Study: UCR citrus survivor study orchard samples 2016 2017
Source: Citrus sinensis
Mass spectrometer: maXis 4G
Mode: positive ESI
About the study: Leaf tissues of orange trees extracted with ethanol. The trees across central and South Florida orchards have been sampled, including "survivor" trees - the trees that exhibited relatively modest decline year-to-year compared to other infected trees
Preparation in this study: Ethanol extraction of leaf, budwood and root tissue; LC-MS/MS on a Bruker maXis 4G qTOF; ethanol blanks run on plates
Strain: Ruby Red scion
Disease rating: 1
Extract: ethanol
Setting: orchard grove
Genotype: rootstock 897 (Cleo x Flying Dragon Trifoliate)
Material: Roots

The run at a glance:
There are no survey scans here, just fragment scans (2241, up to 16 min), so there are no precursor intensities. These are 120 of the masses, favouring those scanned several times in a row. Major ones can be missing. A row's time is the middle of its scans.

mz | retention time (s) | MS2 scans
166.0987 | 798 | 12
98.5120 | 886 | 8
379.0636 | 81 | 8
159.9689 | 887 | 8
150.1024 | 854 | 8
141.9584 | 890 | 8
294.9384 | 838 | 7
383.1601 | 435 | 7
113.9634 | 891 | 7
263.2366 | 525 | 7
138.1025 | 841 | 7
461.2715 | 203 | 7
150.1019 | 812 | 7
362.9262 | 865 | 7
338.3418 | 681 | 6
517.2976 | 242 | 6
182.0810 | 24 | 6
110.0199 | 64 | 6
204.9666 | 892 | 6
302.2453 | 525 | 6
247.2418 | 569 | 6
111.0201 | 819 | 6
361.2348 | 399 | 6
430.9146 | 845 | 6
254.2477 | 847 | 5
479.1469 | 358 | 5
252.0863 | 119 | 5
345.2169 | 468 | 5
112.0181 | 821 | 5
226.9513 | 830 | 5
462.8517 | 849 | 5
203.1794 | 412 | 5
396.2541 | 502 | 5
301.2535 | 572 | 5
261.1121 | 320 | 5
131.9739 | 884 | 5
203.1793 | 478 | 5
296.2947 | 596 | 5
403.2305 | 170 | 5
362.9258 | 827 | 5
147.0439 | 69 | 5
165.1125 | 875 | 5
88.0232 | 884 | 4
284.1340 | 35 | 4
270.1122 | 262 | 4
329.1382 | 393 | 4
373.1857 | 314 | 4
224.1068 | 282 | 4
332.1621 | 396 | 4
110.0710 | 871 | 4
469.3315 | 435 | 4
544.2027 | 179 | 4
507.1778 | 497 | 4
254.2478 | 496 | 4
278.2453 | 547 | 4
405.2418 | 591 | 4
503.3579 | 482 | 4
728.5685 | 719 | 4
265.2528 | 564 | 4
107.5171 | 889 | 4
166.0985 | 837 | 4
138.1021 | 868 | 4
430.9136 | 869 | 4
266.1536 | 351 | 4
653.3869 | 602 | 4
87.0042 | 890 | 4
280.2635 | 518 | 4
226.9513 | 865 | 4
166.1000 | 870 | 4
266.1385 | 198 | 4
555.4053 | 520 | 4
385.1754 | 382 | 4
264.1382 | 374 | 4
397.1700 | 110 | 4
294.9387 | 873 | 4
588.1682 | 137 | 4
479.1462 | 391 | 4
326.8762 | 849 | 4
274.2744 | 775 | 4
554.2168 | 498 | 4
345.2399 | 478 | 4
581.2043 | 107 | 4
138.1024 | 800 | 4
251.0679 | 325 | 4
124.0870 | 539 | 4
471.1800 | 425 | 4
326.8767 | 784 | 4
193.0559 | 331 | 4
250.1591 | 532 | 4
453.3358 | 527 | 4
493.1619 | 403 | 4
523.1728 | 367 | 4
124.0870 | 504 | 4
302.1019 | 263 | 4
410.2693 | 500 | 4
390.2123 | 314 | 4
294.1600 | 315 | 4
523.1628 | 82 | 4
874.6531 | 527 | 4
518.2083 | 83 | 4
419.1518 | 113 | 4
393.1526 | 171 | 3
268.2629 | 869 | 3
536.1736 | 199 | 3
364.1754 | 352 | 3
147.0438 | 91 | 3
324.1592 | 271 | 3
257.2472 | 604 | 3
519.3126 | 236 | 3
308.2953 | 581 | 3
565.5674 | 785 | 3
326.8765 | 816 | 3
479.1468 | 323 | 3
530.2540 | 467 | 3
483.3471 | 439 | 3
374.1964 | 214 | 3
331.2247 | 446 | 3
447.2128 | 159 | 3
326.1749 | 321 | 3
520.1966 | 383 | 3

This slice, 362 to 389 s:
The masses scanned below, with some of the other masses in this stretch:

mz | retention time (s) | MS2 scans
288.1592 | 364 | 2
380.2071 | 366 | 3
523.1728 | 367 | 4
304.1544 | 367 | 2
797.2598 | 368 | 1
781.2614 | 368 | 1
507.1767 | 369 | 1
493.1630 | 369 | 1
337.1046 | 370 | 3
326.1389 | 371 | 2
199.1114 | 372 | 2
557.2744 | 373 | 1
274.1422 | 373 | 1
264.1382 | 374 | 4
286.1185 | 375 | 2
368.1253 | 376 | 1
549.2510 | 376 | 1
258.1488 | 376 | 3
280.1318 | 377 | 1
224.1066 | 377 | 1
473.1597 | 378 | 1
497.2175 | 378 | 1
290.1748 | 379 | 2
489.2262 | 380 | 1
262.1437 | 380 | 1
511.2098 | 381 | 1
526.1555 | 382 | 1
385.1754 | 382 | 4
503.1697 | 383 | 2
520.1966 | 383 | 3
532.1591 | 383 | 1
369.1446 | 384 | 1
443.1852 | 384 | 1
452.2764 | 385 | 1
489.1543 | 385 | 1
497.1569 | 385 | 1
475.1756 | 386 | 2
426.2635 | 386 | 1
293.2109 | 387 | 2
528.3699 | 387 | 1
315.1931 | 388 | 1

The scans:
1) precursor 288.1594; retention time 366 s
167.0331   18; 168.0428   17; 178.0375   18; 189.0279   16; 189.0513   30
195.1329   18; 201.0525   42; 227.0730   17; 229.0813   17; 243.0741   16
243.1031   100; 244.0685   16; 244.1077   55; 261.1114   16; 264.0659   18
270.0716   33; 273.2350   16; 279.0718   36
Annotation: Best ion formula, uncertain: C17H22NO3+. Much of the strong signal is not assigned to this ion.

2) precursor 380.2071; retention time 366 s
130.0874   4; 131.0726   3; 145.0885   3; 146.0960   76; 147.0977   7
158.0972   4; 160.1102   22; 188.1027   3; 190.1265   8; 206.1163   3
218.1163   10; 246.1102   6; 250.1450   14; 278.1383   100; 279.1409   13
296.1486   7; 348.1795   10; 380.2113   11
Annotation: Precursor loses CH4O to 348.1795. Low-mass fragments fit 146.0960 C10H12N+.

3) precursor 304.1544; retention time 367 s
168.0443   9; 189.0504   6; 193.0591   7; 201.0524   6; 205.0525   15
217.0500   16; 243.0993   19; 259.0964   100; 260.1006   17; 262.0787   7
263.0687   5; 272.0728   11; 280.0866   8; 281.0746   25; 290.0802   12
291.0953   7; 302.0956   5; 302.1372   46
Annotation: Best ion formula, uncertain: C17H22NO4+.

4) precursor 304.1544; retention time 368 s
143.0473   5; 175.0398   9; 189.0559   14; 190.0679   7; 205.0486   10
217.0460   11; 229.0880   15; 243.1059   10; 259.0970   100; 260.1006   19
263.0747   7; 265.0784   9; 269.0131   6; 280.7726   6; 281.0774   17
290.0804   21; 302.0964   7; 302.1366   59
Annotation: Best ion formula, uncertain: C17H22NO4+. A better scan would help confirm this.

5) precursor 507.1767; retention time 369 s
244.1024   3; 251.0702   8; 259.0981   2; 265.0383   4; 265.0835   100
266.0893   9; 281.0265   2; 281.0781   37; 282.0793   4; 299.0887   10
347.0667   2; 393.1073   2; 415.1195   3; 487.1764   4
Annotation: Best ion formula, uncertain: C30H28NaO6+. This ion alone may not settle the call. (p = 0.76).
Peak formulas, by exact mass: m/z 251.0702 C16H11O3+ | m/z 265.0835 C15H14NaO3+ | m/z 281.0781 C15H14NaO4+ | m/z 299.0887 C15H16NaO5+

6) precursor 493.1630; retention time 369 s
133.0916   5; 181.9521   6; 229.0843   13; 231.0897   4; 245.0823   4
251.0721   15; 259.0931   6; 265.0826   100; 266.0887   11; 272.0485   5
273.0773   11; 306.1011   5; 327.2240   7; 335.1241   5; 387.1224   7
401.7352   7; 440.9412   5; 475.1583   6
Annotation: Best ion formula, uncertain: C29H26NaO6+. A better scan would help confirm this. (p = 0.73).
Peak formulas, by exact mass: m/z 259.0931 C13H16NaO4+ | m/z 265.0826 C15H14NaO3+ | m/z 335.1241 C19H20NaO4+ | m/z 387.1224 C24H19O5+

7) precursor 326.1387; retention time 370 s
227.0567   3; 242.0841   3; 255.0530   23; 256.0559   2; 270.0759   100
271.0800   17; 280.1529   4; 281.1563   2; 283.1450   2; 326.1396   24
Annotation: Best ion formula, uncertain: C19H20NO4+. A better scan would help confirm this. (p = 0.81).
Peak formulas, by exact mass: m/z 255.0530 C14H9NO4+• | m/z 270.0759 C15H12NO4+ loss of C4H8 | m/z 326.1396 precursor
Chance of each structure for C19H19NO4 [M+H]+: Glycocitrine-I, CC(C)=CCc1c(O)cc(O)c2c(=O)c3cccc(O)c3n(C)c12, p=10% | Junosine, CC(C)=CCc1c(O)cc2c(c1O)c(=O)c1cccc(O)c1n2C, p=9% | Buxifoliadine C, COc1cc2[nH]c3c(O)cccc3c(=O)c2c(O)c1CC=C(C)C, p=8% | none of these, p=73%

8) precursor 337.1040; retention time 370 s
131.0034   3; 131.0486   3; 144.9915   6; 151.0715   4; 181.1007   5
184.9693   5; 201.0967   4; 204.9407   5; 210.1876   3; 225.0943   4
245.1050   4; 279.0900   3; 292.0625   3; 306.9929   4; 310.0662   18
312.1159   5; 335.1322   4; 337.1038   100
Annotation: Best ion formula, uncertain: C18H18NaO5+. This ion alone may not settle the call.

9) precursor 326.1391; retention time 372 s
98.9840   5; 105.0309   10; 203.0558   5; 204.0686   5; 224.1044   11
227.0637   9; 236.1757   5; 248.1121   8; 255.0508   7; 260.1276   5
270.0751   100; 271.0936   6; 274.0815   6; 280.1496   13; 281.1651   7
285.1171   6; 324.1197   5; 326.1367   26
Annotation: Best ion formula, uncertain: C19H20NO4+. A better scan would help confirm this. (p = 0.81).
Peak formulas, by exact mass: m/z 224.1044 C12H16O4+• | m/z 260.1276 C15H18NO3+ loss of C4H2O | m/z 270.0751 C15H12NO4+ loss of C4H8 | m/z 326.1367 precursor
Chance of each structure for C19H19NO4 [M+H]+: Glycocitrine-I, CC(C)=CCc1c(O)cc(O)c2c(=O)c3cccc(O)c3n(C)c12, p=10% | Junosine, CC(C)=CCc1c(O)cc2c(c1O)c(=O)c1cccc(O)c1n2C, p=9% | Buxifoliadine C, COc1cc2[nH]c3c(O)cccc3c(=O)c2c(O)c1CC=C(C)C, p=8% | none of these, p=73%

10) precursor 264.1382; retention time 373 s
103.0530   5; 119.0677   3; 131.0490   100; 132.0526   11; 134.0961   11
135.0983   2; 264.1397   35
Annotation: Ion C18H18NO+, likely [M+H]+ of C18H17NO; structure open. (p = 0.88).
Peak formulas, by exact mass: m/z 131.0490 C9H7O+ | m/z 134.0961 C9H12N+ | m/z 264.1397 precursor
Chance of each structure for C18H17NO [M+H]+: N-methyl-3-phenyl-N-[(Z)-2-phenylethenyl]prop-2-enamide, CN(C=Cc1ccccc1)C(=O)C=Cc1ccccc1, p=49% | none of these, p=51%

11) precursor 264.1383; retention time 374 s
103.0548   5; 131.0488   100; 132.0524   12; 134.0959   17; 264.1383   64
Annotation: Ion C18H18NO+, likely [M+H]+ of C18H17NO; structure open. (p = 0.88).
Peak formulas, by exact mass: m/z 103.0548 C8H7+ | m/z 131.0488 C9H7O+ | m/z 134.0959 C9H12N+ | m/z 264.1383 precursor
Chance of each structure for C18H17NO [M+H]+: N-methyl-3-phenyl-N-[(Z)-2-phenylethenyl]prop-2-enamide, CN(C=Cc1ccccc1)C(=O)C=Cc1ccccc1, p=49% | none of these, p=51%

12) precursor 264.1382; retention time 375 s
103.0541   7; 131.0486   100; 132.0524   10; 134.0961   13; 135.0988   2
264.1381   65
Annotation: Ion formula C18H18NO+; adduct and structure open. (p = 0.97).
Peak formulas, by exact mass: m/z 103.0541 C8H7+ | m/z 131.0486 C9H7O+ | m/z 134.0961 C9H12N+ | m/z 264.1381 precursor

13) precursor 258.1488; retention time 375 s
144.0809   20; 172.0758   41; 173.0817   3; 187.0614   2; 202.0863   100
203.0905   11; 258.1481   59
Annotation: Ion C16H20NO2+, likely [M+H]+ of C16H19NO2; structure open. (p = 0.85). Class: Quinolines and derivatives.
Peak formulas, by exact mass: m/z 144.0809 C10H10N+ | m/z 172.0758 C11H10NO+ loss of C5H10O | m/z 202.0863 C12H12NO2+ loss of C4H8 | m/z 258.1481 precursor
Chance of each structure for C16H19NO2 [M+H]+: 4-methoxy-1-methyl-3-(3-methylbut-2-enyl)quinolin-2-one, COc1c(CC=C(C)C)c(=O)n(C)c2ccccc12, p=31% | none of these, p=69%

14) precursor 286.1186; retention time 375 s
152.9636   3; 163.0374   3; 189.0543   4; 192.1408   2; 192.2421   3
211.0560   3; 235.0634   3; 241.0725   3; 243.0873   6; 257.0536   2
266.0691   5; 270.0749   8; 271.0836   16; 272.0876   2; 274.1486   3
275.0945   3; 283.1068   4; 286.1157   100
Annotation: Unassigned.

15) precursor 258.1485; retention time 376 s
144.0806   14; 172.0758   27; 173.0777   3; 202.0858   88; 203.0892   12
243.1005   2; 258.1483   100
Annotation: Ion C16H20NO2+, likely [M+H]+ of C16H19NO2; structure open. (p = 0.85). Class: Quinolines and derivatives.
Peak formulas, by exact mass: m/z 144.0806 C10H10N+ | m/z 172.0758 C11H10NO+ loss of C5H10O | m/z 202.0858 C12H12NO2+ loss of C4H8 | m/z 258.1483 precursor
Chance of each structure for C16H19NO2 [M+H]+: 4-methoxy-1-methyl-3-(3-methylbut-2-enyl)quinolin-2-one, COc1c(CC=C(C)C)c(=O)n(C)c2ccccc12, p=31% | none of these, p=69%

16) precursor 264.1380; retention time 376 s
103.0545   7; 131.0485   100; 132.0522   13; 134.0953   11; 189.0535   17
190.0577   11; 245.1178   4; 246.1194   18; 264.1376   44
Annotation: Best ion formula, uncertain: C18H18NO+. (p = 0.68).
Peak formulas, by exact mass: m/z 103.0545 C8H7+ | m/z 131.0485 C9H7O+ | m/z 134.0953 C9H12N+ | m/z 264.1376 precursor
Chance of each structure: N-methyl-3-phenyl-N-[(Z)-2-phenylethenyl]prop-2-enamide, CN(C=Cc1ccccc1)C(=O)C=Cc1ccccc1 as [M+H]+, p=30% | O=C(C=Cc1ccccc1)NC1(c2ccccc2)CC1 as [M+H]+ (in silico), p=6% | N-(2-hydroxy-2-phenylethyl)-N-methyl-3-phenylprop-2-enamide, CN(CC(O)c1ccccc1)C(=O)C=Cc1ccccc1 as [M+H-H2O]+, p=3% | none of these, p=61%

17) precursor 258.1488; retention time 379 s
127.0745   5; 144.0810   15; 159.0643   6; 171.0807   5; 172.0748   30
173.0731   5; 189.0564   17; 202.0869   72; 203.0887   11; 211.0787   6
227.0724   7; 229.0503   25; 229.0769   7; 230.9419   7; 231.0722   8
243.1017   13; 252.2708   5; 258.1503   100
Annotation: Precursor loses C4H8 to 202.0869. Low-mass fragments fit 144.0810 C10H10N+.

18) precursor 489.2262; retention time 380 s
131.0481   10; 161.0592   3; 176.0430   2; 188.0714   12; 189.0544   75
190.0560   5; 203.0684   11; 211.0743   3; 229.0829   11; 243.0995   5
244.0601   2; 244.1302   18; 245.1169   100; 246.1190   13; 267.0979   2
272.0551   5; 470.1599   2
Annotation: Ion formula C30H33O6+; adduct and structure open. (p = 0.96).
Peak formulas, by exact mass: m/z 131.0481 C9H7O+ | m/z 189.0544 C11H9O3+ | m/z 245.1169 C15H17O3+

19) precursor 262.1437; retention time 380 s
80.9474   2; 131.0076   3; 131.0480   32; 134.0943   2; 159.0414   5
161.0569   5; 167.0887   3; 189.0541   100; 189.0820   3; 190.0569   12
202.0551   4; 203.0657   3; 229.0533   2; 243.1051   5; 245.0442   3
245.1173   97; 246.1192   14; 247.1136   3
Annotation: Ion formula C15H20NO3+; adduct and structure open. This ion alone may not settle the call. (p = 0.97).
Peak formulas, by exact mass: m/z 131.0480 C9H7O+ | m/z 189.0541 C11H9O3+ loss of C4H11N | m/z 245.1173 C15H17O3+ loss of NH3

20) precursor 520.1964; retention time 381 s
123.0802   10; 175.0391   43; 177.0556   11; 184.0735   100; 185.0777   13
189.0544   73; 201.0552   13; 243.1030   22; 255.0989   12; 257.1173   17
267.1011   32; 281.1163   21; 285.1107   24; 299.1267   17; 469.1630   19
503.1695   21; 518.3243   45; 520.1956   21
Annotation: Precursor loses NH3 to 503.1695. Low-mass fragments fit 123.0802 C8H11O+.

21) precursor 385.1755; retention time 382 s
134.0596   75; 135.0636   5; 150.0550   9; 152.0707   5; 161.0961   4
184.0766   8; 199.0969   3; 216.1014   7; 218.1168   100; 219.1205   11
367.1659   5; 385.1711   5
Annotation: Ion C21H25N2O5+, likely [M+H]+ of C21H24N2O5; structure open. (p = 0.87).
Peak formulas, by exact mass: m/z 134.0596 C8H8NO+ | m/z 150.0550 C8H8NO2+ | m/z 152.0707 C8H10NO2+ | m/z 161.0961 C11H13O+ | m/z 216.1014 C13H14NO2+ | m/z 218.1168 C13H16NO2+ | m/z 385.1711 precursor

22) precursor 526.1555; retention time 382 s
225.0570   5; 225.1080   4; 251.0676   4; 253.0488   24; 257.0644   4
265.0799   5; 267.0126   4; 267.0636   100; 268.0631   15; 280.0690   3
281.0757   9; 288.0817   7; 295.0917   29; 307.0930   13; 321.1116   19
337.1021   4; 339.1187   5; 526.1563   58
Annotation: Ranked ion formulas (unconfirmed): C20H30N3NaO10P+ 0.25.

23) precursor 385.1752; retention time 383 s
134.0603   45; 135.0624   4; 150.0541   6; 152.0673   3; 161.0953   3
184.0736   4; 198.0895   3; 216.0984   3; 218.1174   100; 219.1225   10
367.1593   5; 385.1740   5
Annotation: Ion C21H25N2O5+, likely [M+H]+ of C21H24N2O5; structure open. (p = 0.87).
Peak formulas, by exact mass: m/z 134.0603 C8H8NO+ | m/z 150.0541 C8H8NO2+ | m/z 218.1174 C13H16NO2+ | m/z 385.1740 precursor

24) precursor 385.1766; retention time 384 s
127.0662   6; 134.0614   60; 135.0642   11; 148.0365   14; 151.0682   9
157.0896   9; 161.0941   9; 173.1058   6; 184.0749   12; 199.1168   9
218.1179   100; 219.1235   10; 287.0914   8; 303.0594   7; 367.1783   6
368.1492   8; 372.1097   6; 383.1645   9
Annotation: Ion C21H25N2O5+, likely [M+H]+ of C21H24N2O5; structure open. A better scan would help confirm this. (p = 0.79).
Peak formulas, by exact mass: m/z 184.0749 C12H10NO+ | m/z 218.1179 C13H16NO2+ | m/z 287.0914 C16H15O5+ loss of C5H10N2 | m/z 368.1492 C21H22NO5+ loss of NH3

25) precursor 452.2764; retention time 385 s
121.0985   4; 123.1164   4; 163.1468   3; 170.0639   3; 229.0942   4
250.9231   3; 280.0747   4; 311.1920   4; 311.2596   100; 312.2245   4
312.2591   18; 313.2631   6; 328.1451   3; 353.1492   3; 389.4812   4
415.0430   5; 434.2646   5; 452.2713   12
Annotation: Ion formula C21H43NO7P+; adduct and structure open.

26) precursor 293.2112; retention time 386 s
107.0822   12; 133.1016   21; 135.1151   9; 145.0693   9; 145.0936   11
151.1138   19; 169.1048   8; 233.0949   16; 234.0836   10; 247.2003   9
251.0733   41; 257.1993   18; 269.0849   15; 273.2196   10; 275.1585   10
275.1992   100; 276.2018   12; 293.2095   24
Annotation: Best ion formula, uncertain: C18H29O3+.

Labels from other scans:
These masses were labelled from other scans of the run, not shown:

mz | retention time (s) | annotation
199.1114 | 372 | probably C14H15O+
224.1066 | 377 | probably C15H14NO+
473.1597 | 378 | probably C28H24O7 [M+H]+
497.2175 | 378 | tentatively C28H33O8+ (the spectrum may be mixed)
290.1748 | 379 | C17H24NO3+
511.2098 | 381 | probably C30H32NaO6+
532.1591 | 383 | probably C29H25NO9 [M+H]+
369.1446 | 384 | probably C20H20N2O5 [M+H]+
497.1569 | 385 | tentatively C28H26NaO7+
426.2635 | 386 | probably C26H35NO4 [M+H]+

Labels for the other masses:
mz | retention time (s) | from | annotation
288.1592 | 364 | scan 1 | tentatively C17H22NO3+ (the spectrum may be mixed)
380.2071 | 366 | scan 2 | unassigned
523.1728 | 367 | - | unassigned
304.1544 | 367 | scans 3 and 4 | tentatively C17H22NO4+
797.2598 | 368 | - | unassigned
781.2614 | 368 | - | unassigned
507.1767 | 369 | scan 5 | tentatively C30H28NaO6+
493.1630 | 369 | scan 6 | tentatively C29H26NaO6+
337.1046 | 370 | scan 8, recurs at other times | tentatively C18H18NaO5+ (perhaps background, or a peak's tail)
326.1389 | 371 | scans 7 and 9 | tentatively C19H20NO4+
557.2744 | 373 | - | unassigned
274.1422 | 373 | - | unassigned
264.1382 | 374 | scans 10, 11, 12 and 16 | probably C18H17NO [M+H]+
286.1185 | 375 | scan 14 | unassigned
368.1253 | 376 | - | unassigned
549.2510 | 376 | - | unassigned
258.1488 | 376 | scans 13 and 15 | probably C16H19NO2 [M+H]+
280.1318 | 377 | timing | probably [M+Na]+ of the molecule that gives 258.1488 (C16H19NO2)
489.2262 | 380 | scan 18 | C30H33O6+
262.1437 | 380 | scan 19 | probably C15H20NO3+
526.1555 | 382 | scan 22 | unassigned
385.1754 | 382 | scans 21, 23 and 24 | probably C21H24N2O5 [M+H]+
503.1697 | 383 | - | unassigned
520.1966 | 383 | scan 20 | unassigned
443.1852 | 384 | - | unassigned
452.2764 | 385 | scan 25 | probably C21H43NO7P+
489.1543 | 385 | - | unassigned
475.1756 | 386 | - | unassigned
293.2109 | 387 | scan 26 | tentatively C18H29O3+
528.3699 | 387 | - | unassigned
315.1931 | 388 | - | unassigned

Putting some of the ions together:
- At 376 s, 2 masses probably come from one molecule, C16H19NO2: 258.1488 [M+H]+ and 280.1318 [M+Na]+.